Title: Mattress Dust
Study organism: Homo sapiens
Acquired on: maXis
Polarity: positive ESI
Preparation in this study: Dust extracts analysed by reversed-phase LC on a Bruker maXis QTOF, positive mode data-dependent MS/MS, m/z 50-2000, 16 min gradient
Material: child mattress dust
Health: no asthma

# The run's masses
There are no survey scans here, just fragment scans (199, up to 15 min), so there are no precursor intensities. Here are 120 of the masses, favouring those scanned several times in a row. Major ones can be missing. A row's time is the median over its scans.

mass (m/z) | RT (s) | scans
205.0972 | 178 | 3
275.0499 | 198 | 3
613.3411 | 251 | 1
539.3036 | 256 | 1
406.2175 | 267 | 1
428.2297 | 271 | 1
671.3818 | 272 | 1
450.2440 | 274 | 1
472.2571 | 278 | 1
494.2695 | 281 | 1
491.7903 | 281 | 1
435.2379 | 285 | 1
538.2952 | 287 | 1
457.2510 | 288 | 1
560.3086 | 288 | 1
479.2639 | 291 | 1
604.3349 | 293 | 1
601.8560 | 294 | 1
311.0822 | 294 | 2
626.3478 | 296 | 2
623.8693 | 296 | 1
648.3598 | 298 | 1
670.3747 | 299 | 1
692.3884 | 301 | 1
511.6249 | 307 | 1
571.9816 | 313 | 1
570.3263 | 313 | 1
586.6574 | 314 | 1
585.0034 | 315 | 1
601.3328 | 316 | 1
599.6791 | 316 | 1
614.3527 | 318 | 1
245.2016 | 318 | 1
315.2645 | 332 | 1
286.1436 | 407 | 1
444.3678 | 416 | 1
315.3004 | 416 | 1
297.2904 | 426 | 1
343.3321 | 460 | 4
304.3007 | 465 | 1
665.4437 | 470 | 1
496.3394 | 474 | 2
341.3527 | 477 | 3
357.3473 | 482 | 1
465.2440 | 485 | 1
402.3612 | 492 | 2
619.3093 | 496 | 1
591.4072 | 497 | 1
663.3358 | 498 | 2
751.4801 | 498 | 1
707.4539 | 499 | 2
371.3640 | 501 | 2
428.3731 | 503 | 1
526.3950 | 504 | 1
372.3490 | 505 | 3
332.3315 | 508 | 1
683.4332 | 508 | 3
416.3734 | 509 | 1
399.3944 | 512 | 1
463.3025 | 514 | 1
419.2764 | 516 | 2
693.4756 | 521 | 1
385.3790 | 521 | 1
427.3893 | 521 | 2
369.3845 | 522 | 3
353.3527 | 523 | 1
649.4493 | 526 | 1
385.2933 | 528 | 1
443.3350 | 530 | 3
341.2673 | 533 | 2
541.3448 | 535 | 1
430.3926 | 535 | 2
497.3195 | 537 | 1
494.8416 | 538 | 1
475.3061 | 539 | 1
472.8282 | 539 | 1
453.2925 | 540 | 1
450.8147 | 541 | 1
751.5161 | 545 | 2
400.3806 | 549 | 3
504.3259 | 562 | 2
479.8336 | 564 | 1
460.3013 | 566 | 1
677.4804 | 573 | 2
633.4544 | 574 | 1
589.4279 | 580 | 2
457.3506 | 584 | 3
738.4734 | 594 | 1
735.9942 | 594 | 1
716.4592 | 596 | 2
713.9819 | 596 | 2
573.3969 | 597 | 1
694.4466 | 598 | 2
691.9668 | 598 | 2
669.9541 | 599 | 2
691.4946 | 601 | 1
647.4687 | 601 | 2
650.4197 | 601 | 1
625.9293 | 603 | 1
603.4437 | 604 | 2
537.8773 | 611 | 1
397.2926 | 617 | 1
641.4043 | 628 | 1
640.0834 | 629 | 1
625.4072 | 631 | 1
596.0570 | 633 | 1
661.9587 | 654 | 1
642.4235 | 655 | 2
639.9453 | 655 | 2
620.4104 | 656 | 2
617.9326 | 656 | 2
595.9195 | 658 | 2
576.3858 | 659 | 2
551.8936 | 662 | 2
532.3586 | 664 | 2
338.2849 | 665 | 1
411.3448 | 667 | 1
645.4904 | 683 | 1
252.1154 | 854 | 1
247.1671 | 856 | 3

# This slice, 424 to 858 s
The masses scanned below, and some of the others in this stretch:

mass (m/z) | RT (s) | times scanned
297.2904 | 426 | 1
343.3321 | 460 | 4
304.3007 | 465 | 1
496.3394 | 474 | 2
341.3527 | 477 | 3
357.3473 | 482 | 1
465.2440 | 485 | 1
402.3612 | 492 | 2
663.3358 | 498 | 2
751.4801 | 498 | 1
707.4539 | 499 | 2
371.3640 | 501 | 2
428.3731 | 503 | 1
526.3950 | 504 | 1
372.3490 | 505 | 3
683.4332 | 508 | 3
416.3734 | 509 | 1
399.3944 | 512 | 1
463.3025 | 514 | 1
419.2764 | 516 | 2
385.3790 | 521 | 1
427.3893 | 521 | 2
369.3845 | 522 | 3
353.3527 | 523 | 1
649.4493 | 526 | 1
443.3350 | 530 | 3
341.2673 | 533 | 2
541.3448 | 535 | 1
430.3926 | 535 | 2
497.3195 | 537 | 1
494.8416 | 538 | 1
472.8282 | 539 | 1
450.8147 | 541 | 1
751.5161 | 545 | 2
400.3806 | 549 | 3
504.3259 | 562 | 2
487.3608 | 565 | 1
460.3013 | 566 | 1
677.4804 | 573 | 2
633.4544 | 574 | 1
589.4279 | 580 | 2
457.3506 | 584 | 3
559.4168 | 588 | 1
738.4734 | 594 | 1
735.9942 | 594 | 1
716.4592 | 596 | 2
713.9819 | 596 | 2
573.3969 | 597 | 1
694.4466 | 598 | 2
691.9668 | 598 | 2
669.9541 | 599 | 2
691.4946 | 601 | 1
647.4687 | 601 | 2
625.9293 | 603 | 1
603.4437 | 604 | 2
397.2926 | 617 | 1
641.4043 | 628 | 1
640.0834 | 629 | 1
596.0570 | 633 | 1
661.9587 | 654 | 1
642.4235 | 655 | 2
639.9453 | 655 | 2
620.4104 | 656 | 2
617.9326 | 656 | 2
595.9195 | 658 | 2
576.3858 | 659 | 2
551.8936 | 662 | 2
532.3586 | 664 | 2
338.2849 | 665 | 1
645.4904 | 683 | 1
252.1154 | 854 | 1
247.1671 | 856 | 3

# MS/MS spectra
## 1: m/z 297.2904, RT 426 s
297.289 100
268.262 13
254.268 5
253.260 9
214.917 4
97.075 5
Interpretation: The ion is C18H37N2O+. A better scan would help confirm this.

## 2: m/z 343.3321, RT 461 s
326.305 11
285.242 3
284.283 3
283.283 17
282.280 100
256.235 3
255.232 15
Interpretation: Likely formula C20H42N2O2 ([M+H]+, ion C20H43N2O2+).
Annotated peaks: 255.232 C16H31O2+ loss of C4H12N2 | 282.280 C18H36NO+ loss of C2H7NO | 326.305 C20H40NO2+ loss of NH3

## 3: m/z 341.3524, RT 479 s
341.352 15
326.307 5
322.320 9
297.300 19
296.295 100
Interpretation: Tentatively N-[3-(dimethylamino)propyl]hexadecanamide, CCCCCCCCCCCCCCCC(=O)NCCCN(C)C or a related isomer (C21H44N2O, [M+H]+).
Structure candidates for C21H44N2O [M+H]+, most likely first: 44% N-[3-(dimethylamino)propyl]hexadecanamide, CCCCCCCCCCCCCCCC(=O)NCCCN(C)C | 4% N-[2-(dimethylamino)ethyl]-N-methylhexadecanamide, CCCCCCCCCCCCCCCC(=O)N(C)CCN(C)C | 4% N-[2-(dimethylamino)ethyl]heptadecanamide, CCCCCCCCCCCCCCCCC(=O)NCCN(C)C | 48% none of these
Annotated peaks: 296.295 C19H38NO+ loss of C2H7N | 341.352 precursor

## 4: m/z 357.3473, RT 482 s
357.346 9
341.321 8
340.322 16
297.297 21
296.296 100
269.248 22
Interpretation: Likely formula C21H44N2O2 ([M+H]+, ion C21H45N2O2+).
Structure candidates for C21H44N2O2 [M+H]+, most likely first: 11% N-[3-(2-hydroxyethylamino)propyl]hexadecanamide, CCCCCCCCCCCCCCCC(=O)NCCCNCCO | 8% 3-(hexadecanoylamino)-N,N-dimethylpropan-1-amine oxide, CCCCCCCCCCCCCCCC(=O)NCCC[N+](C)(C)[O-] | 81% none of these
Annotated peaks: 269.248 C17H33O2+ loss of C4H12N2 | 296.296 C19H38NO+ loss of C2H7NO | 340.322 C21H42NO2+ loss of NH3 | 357.346 precursor

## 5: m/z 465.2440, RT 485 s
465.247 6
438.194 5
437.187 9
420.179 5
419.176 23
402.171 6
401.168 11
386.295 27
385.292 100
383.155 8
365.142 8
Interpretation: Tentatively CCCCCCCCCCCCOCCOCCOCCOCCOS(=O)(=O)O or a related isomer (C20H42O8S, [M+Na]+).
Annotated peaks: 385.292 C20H42NaO5+ loss of SO3 | 465.247 precursor

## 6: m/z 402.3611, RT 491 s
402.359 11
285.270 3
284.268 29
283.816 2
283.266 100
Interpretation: Ion formula probably C23H48NO4+.
Structure candidates for C23H48NO4 [M]+, most likely first: 47% 2-hexadecanoyloxyethyl-bis(2-hydroxyethyl)-methylazanium, CCCCCCCCCCCCCCCC(=O)OCC[N+](C)(CCO)CCO | 53% none of these
Annotated peaks: 283.266 C18H35O2+ | 402.359 precursor

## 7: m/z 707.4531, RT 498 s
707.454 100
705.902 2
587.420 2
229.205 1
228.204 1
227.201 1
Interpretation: Ion formula probably C34H68NaO13+. A better scan would help confirm this.

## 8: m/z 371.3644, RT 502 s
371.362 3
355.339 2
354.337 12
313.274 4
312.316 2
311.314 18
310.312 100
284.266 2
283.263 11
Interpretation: Likely formula C22H46N2O2 ([M+H]+, ion C22H47N2O2+).
Annotated peaks: 283.263 C18H35O2+ loss of C4H12N2 | 310.312 C20H40NO+ loss of C2H7NO | 354.337 C22H44NO2+ loss of NH3 | 371.362 precursor

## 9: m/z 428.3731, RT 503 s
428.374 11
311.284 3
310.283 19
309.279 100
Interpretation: Tentatively CCCCCCCCC=CCCCCCCCC(=O)OCC[N+](C)(CCO)CCO or a related isomer (C25H50NO4, [M]+).
Annotated peaks: 309.279 C20H37O2+ | 428.374 precursor

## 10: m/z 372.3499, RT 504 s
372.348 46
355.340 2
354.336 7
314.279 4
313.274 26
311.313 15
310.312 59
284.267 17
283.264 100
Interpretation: Likely formula C22H45NO3 ([M+H]+, ion C22H46NO3+).
Structure candidates for C22H46NO3 [M]+, most likely first: 11% 2-hexadecanoyloxyethyl-(2-hydroxyethyl)-dimethylazanium, CCCCCCCCCCCCCCCC(=O)OCC[N+](C)(C)CCO | 89% none of these
Annotated peaks: 283.264 C18H35O2+ loss of C4H11NO | 310.312 C20H40NO+ loss of C2H6O2 | 313.274 C19H37O3+ loss of C3H9N | 354.336 C22H44NO2+ loss of H2O | 372.348 precursor

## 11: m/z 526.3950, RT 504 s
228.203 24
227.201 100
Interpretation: Tentatively CCCCCCCCCCCCOCCOCCOCCOCCOCCOCCOCC(=O)O or a related isomer (C26H52O9, [M+NH4]+). Another ion of the same compound would help confirm this.
Annotated peaks: 227.201 C14H27O2+

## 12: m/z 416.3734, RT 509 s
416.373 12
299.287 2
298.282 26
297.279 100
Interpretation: Ion formula probably C24H50NO4+.
Structure candidates for C24H50NO4 [M]+, most likely first: 11% CCCCCCCCCCCCCCCCC(=O)OCC[N+](C)(CCO)CCO (in silico) | 89% none of these
Annotated peaks: 297.279 C19H37O2+ | 416.373 precursor

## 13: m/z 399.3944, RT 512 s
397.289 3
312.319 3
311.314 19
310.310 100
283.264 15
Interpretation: Likely formula C24H51N2O2 ([M]+, ion C24H51N2O2+). Likely class: Fatty Acyls.
Structure candidates, most likely first: 12% 2-hydroxyethyl-dimethyl-[2-(octadecanoylamino)ethyl]azanium, CCCCCCCCCCCCCCCCCC(=O)NCC[N+](C)(C)CCO as [M]+ | 11% CCCCCCCCCCCCCCCCC(=O)NCCC[N+](C)(C)CCO as [M]+ | 3% N-[2-[ethyl(2-hydroxyethyl)amino]ethyl]octadecanamide, CCCCCCCCCCCCCCCCCC(=O)NCCN(CC)CCO as [M+H]+ | 74% none of these
Annotated peaks: 283.264 C18H35O2+ | 310.310 C20H40NO+ loss of C4H11NO

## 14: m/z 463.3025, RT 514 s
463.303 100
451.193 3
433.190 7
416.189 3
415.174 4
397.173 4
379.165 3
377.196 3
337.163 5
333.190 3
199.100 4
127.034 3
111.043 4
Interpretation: The ion is C25H44NaO6+. Another ion of the same compound would help confirm this.

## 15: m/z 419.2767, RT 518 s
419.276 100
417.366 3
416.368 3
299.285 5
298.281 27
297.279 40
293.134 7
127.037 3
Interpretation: Ion formula probably C23H40NaO5+. Another ion of the same compound would help confirm this.
Annotated peaks: 293.134 C14H22NaO5+ | 297.279 C19H37O2+ | 419.276 precursor

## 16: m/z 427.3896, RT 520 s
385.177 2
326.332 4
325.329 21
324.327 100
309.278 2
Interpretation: Tentatively carboxymethyl-dimethyl-[3-(octadecanoylamino)propyl]azanium, CCCCCCCCCCCCCCCCCC(=O)NCCC[N+](C)(C)CC(=O)[O-] or a related isomer (C25H50N2O3, [M+H]+).
Annotated peaks: 324.327 C21H42NO+

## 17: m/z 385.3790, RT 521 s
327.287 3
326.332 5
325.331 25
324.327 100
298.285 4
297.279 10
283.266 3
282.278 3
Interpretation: Likely formula C23H48N2O2 ([M+H]+, ion C23H49N2O2+).
Structure candidates for C23H48N2O2 [M+H]+, most likely first: 49% N,N-dimethyl-3-(octadecanoylamino)propan-1-amine oxide, CCCCCCCCCCCCCCCCCC(=O)NCCC[N+](C)(C)[O-] | 51% none of these
Annotated peaks: 297.279 C19H37O2+ loss of C4H12N2 | 324.327 C21H42NO+ loss of C2H7NO

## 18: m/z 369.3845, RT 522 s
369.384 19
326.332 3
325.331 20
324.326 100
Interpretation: Likely Stearamidopropyl dimethylamine, CCCCCCCCCCCCCCCCCC(=O)NCCCN(C)C or a close isomer (C23H48N2O, [M+H]+).
Annotated peaks: 324.326 C21H42NO+ loss of C2H7N | 369.384 precursor

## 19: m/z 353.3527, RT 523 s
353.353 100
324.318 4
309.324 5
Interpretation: Ion formula probably C22H45N2O+.
Structure candidates, most likely first: 39% 2-(2-heptadecyl-4,5-dihydroimidazol-1-yl)ethanol, CCCCCCCCCCCCCCCCCC1=NCCN1CCO as [M+H]+ | 7% 1-(2-heptadecyl-4,5-dihydroimidazol-1-yl)ethanol, CCCCCCCCCCCCCCCCCC1=NCCN1C(C)O as [M+H]+ | 4% CCCCCCCCCCCCCCCC1=NCC[N+]1(CC)CCO as [M]+ | 50% none of these
Annotated peaks: 309.324 C20H41N2+ loss of C2H4O | 353.353 precursor

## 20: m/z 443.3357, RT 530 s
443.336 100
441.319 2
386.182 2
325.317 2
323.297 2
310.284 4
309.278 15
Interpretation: Ion formula probably C23H48NaO6+. Another ion of the same compound would help confirm this.
Annotated peaks: 323.297 C21H39O2+ | 443.336 precursor

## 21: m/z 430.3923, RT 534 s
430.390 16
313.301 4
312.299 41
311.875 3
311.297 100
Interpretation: Tentatively bis(2-hydroxyethyl)-methyl-(2-octadecanoyloxyethyl)azanium, CCCCCCCCCCCCCCCCCC(=O)OCC[N+](C)(CCO)CCO or a related isomer (C25H52NO4, [M]+).
Annotated peaks: 311.297 C20H39O2+ | 430.390 precursor

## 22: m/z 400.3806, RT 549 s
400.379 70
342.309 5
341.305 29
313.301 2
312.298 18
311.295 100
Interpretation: Likely formula C24H50NO3 ([M]+, ion C24H50NO3+).
Annotated peaks: 311.295 C20H39O2+ loss of C4H11NO | 341.305 C21H41O3+ loss of C3H9N | 400.379 precursor

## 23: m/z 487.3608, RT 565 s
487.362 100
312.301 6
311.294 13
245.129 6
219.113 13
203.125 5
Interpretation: Likely formula C25H52O7 ([M+Na]+, ion C25H52NaO7+). Another ion of the same compound would help confirm this.
Annotated peaks: 203.125 C10H19O4+ | 311.294 C20H39O2+ | 487.362 precursor

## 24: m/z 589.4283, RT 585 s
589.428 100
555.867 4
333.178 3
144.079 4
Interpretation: Ion formula probably C30H62NaO9+. A better scan would help confirm this.

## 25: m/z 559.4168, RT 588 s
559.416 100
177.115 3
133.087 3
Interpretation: Ion formula probably C29H60NaO8+. Another ion of the same compound would help confirm this.

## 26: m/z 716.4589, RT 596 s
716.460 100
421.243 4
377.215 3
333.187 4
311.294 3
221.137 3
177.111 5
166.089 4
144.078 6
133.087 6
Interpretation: Ion formula probably C34H70NO12S+. A better scan would help confirm this.
Annotated peaks: 311.294 C20H39O2+ | 421.243 C20H37O9+ | 716.460 precursor

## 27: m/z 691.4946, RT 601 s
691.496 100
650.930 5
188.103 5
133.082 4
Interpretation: Ion formula probably C35H72NaO11+. Another ion of the same compound would help confirm this.

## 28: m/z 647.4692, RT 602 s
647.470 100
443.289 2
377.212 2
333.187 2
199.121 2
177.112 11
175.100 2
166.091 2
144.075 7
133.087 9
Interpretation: Likely formula C33H68O10 ([M+Na]+, ion C33H68NaO10+). A better scan would help confirm this.
Structure candidates for C33H68O10 [M+Na]+, most likely first: 17% CCCCCCCCCCCCCCCOCCOCCOCCOCCOCCOCCOCCOCCOCCO | 7% CCCCCCCCCCCCOCC(C)OCC(C)OCC(C)OCCOCCOCCOCCOCCOCCO | 6% CCCCCCCCCCCCCOCCOCCOCCOCCOCCOCCOCCOCCOCCOCC | 70% none of these
Annotated peaks: 377.212 C16H34NaO8+ | 443.289 C20H43O10+ | 647.470 precursor

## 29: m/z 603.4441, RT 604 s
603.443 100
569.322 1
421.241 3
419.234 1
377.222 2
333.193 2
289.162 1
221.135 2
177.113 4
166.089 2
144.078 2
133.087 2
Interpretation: Likely formula C31H64O9 ([M+Na]+, ion C31H64NaO9+).
Structure candidates for C31H64O9 [M+Na]+, most likely first: 36% CCCCCCCCCCCCCCCOCCOCCOCCOCCOCCOCCOCCOCCO | 17% CCCCCCCCCCCCCOCCOCCOCCOCCOCCOCCOCCOCCOCC | 6% CCCCCCCCCCCCOCC(C)OCC(C)OCC(C)OCCOCCOCCOCCOCCO | 6% CCCCCCCCCCCCCOCC(C)OCC(C)OCCOCCOCCOCCOCCOCCO | 35% none of these
Annotated peaks: 221.135 C17H17+ | 421.241 C18H38NaO9+ | 603.443 precursor

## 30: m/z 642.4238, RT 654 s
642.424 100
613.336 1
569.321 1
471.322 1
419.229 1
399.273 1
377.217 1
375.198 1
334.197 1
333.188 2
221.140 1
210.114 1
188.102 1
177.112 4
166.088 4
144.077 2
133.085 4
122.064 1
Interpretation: Candidate ion formulas, none certain: C34H60NO10+ 0.13. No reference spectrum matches.

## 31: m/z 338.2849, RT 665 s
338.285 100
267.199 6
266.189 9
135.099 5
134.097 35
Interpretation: Likely CC(C)(C)CC(C)(C)c1ccc(Nc2ccc(C(C)(C)C)cc2)cc1 (C24H35N, [M+H]+).
Structure candidates for C24H35N [M+H]+, most likely first: 75% CC(C)(C)CC(C)(C)c1ccc(Nc2ccc(C(C)(C)C)cc2)cc1 | 25% none of these
Annotated peaks: 134.097 C9H12N+ | 266.189 C19H24N+ loss of C5H12 | 338.285 precursor

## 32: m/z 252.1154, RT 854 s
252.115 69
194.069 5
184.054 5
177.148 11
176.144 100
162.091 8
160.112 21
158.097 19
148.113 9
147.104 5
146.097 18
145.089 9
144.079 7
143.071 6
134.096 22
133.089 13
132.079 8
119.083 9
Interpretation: Candidate ion formulas, none certain: C12H18N3OS+ 0.25; C14H19ClNO+ 0.16. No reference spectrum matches.

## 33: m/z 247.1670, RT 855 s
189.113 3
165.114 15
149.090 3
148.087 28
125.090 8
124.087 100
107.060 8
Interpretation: Ion formula probably C12H19N6+.
Annotated peaks: 107.060 C6H7N2+ | 124.087 C6H10N3+ | 148.087 C8H10N3+ loss of C4H9N3 | 165.114 C8H13N4+ loss of C4H6N2

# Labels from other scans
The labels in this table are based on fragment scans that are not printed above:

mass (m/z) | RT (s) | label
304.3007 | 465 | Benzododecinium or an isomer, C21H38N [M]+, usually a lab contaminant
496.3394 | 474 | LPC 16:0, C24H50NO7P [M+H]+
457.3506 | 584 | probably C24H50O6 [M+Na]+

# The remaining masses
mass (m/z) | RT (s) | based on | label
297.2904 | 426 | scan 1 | probably C18H37N2O+
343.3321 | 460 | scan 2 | probably C20H42N2O2 [M+H]+
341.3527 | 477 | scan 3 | tentatively N-[3-(dimethylamino)propyl]hexadecanamide or an isomer, C21H44N2O [M+H]+, usually a lab contaminant
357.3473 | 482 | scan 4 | probably C21H44N2O2 [M+H]+
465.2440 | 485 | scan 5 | tentatively CCCCCCCCCCCCOCCOCCOCCOCCOS(=O)(=O)O or an isomer, C20H42O8S [M+Na]+, usually a lab contaminant
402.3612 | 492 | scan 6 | tentatively C23H48NO4+
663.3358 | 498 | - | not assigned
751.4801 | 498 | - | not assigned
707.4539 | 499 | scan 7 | tentatively C34H68NaO13+
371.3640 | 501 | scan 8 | probably C22H46N2O2 [M+H]+
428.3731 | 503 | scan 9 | tentatively CCCCCCCCC=CCCCCCCCC(=O)OCC[N+](C)(CCO)CCO or an isomer, C25H50NO4 [M]+, usually a lab contaminant
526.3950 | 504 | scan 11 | tentatively CCCCCCCCCCCCOCCOCCOCCOCCOCCOCCOCC(=O)O or an isomer, C26H52O9 [M+NH4]+, usually a lab contaminant
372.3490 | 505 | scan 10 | probably C22H45NO3 [M+H]+
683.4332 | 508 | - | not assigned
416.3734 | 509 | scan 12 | tentatively C24H50NO4+
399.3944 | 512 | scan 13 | probably C24H51N2O2 [M]+
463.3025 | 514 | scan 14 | probably C25H44NaO6+
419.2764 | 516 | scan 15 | tentatively C23H40NaO5+
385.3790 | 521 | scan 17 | probably C23H48N2O2 [M+H]+
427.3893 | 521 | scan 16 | tentatively carboxymethyl-dimethyl-[3-(octadecanoylamino)propyl]azanium or an isomer, C25H50N2O3 [M+H]+, usually a lab contaminant
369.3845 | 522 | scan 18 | likely Stearamidopropyl dimethylamine or an isomer, C23H48N2O [M+H]+, usually a lab contaminant
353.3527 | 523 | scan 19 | tentatively C22H45N2O+
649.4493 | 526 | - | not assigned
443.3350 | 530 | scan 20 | tentatively C23H48NaO6+
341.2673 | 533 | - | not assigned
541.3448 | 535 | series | likely an ethoxylated polymer, one of a series with steps of C2H4O
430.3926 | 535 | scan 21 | tentatively bis(2-hydroxyethyl)-methyl-(2-octadecanoyloxyethyl)azanium or an isomer, C25H52NO4 [M]+, usually a lab contaminant
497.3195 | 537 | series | likely an ethoxylated polymer, one of a series with steps of C2H4O
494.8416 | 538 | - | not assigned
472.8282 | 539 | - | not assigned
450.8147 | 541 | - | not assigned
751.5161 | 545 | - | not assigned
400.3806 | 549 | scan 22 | probably C24H50NO3 [M]+
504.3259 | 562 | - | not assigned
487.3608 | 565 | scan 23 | probably C25H52O7 [M+Na]+
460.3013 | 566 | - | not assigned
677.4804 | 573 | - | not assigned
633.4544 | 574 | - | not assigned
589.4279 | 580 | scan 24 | tentatively C30H62NaO9+
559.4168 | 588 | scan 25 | tentatively C29H60NaO8+
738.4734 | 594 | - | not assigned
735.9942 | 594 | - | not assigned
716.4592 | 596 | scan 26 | tentatively C34H70NO12S+
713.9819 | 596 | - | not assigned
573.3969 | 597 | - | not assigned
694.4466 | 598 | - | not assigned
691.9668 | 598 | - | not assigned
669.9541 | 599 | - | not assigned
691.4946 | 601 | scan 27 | tentatively C35H72NaO11+
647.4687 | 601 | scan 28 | probably C33H68O10 [M+Na]+
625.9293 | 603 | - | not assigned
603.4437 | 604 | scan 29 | probably C31H64O9 [M+Na]+
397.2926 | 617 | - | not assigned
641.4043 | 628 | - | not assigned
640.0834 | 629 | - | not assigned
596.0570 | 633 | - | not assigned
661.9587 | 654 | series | likely an ethoxylated polymer, one of a series with steps of C2H4O
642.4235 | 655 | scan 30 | not assigned
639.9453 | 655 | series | likely an ethoxylated polymer, one of a series with steps of C2H4O
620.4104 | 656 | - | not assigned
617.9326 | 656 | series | likely an ethoxylated polymer, one of a series with steps of C2H4O
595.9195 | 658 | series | likely an ethoxylated polymer, one of a series with steps of C2H4O
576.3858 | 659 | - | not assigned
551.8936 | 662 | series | likely an ethoxylated polymer, one of a series with steps of C2H4O
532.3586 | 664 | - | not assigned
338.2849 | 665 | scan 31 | likely CC(C)(C)CC(C)(C)c1ccc(Nc2ccc(C(C)(C)C)cc2)cc1, C24H35N [M+H]+, usually a lab contaminant
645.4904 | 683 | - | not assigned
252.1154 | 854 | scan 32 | not assigned
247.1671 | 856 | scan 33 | tentatively C12H19N6+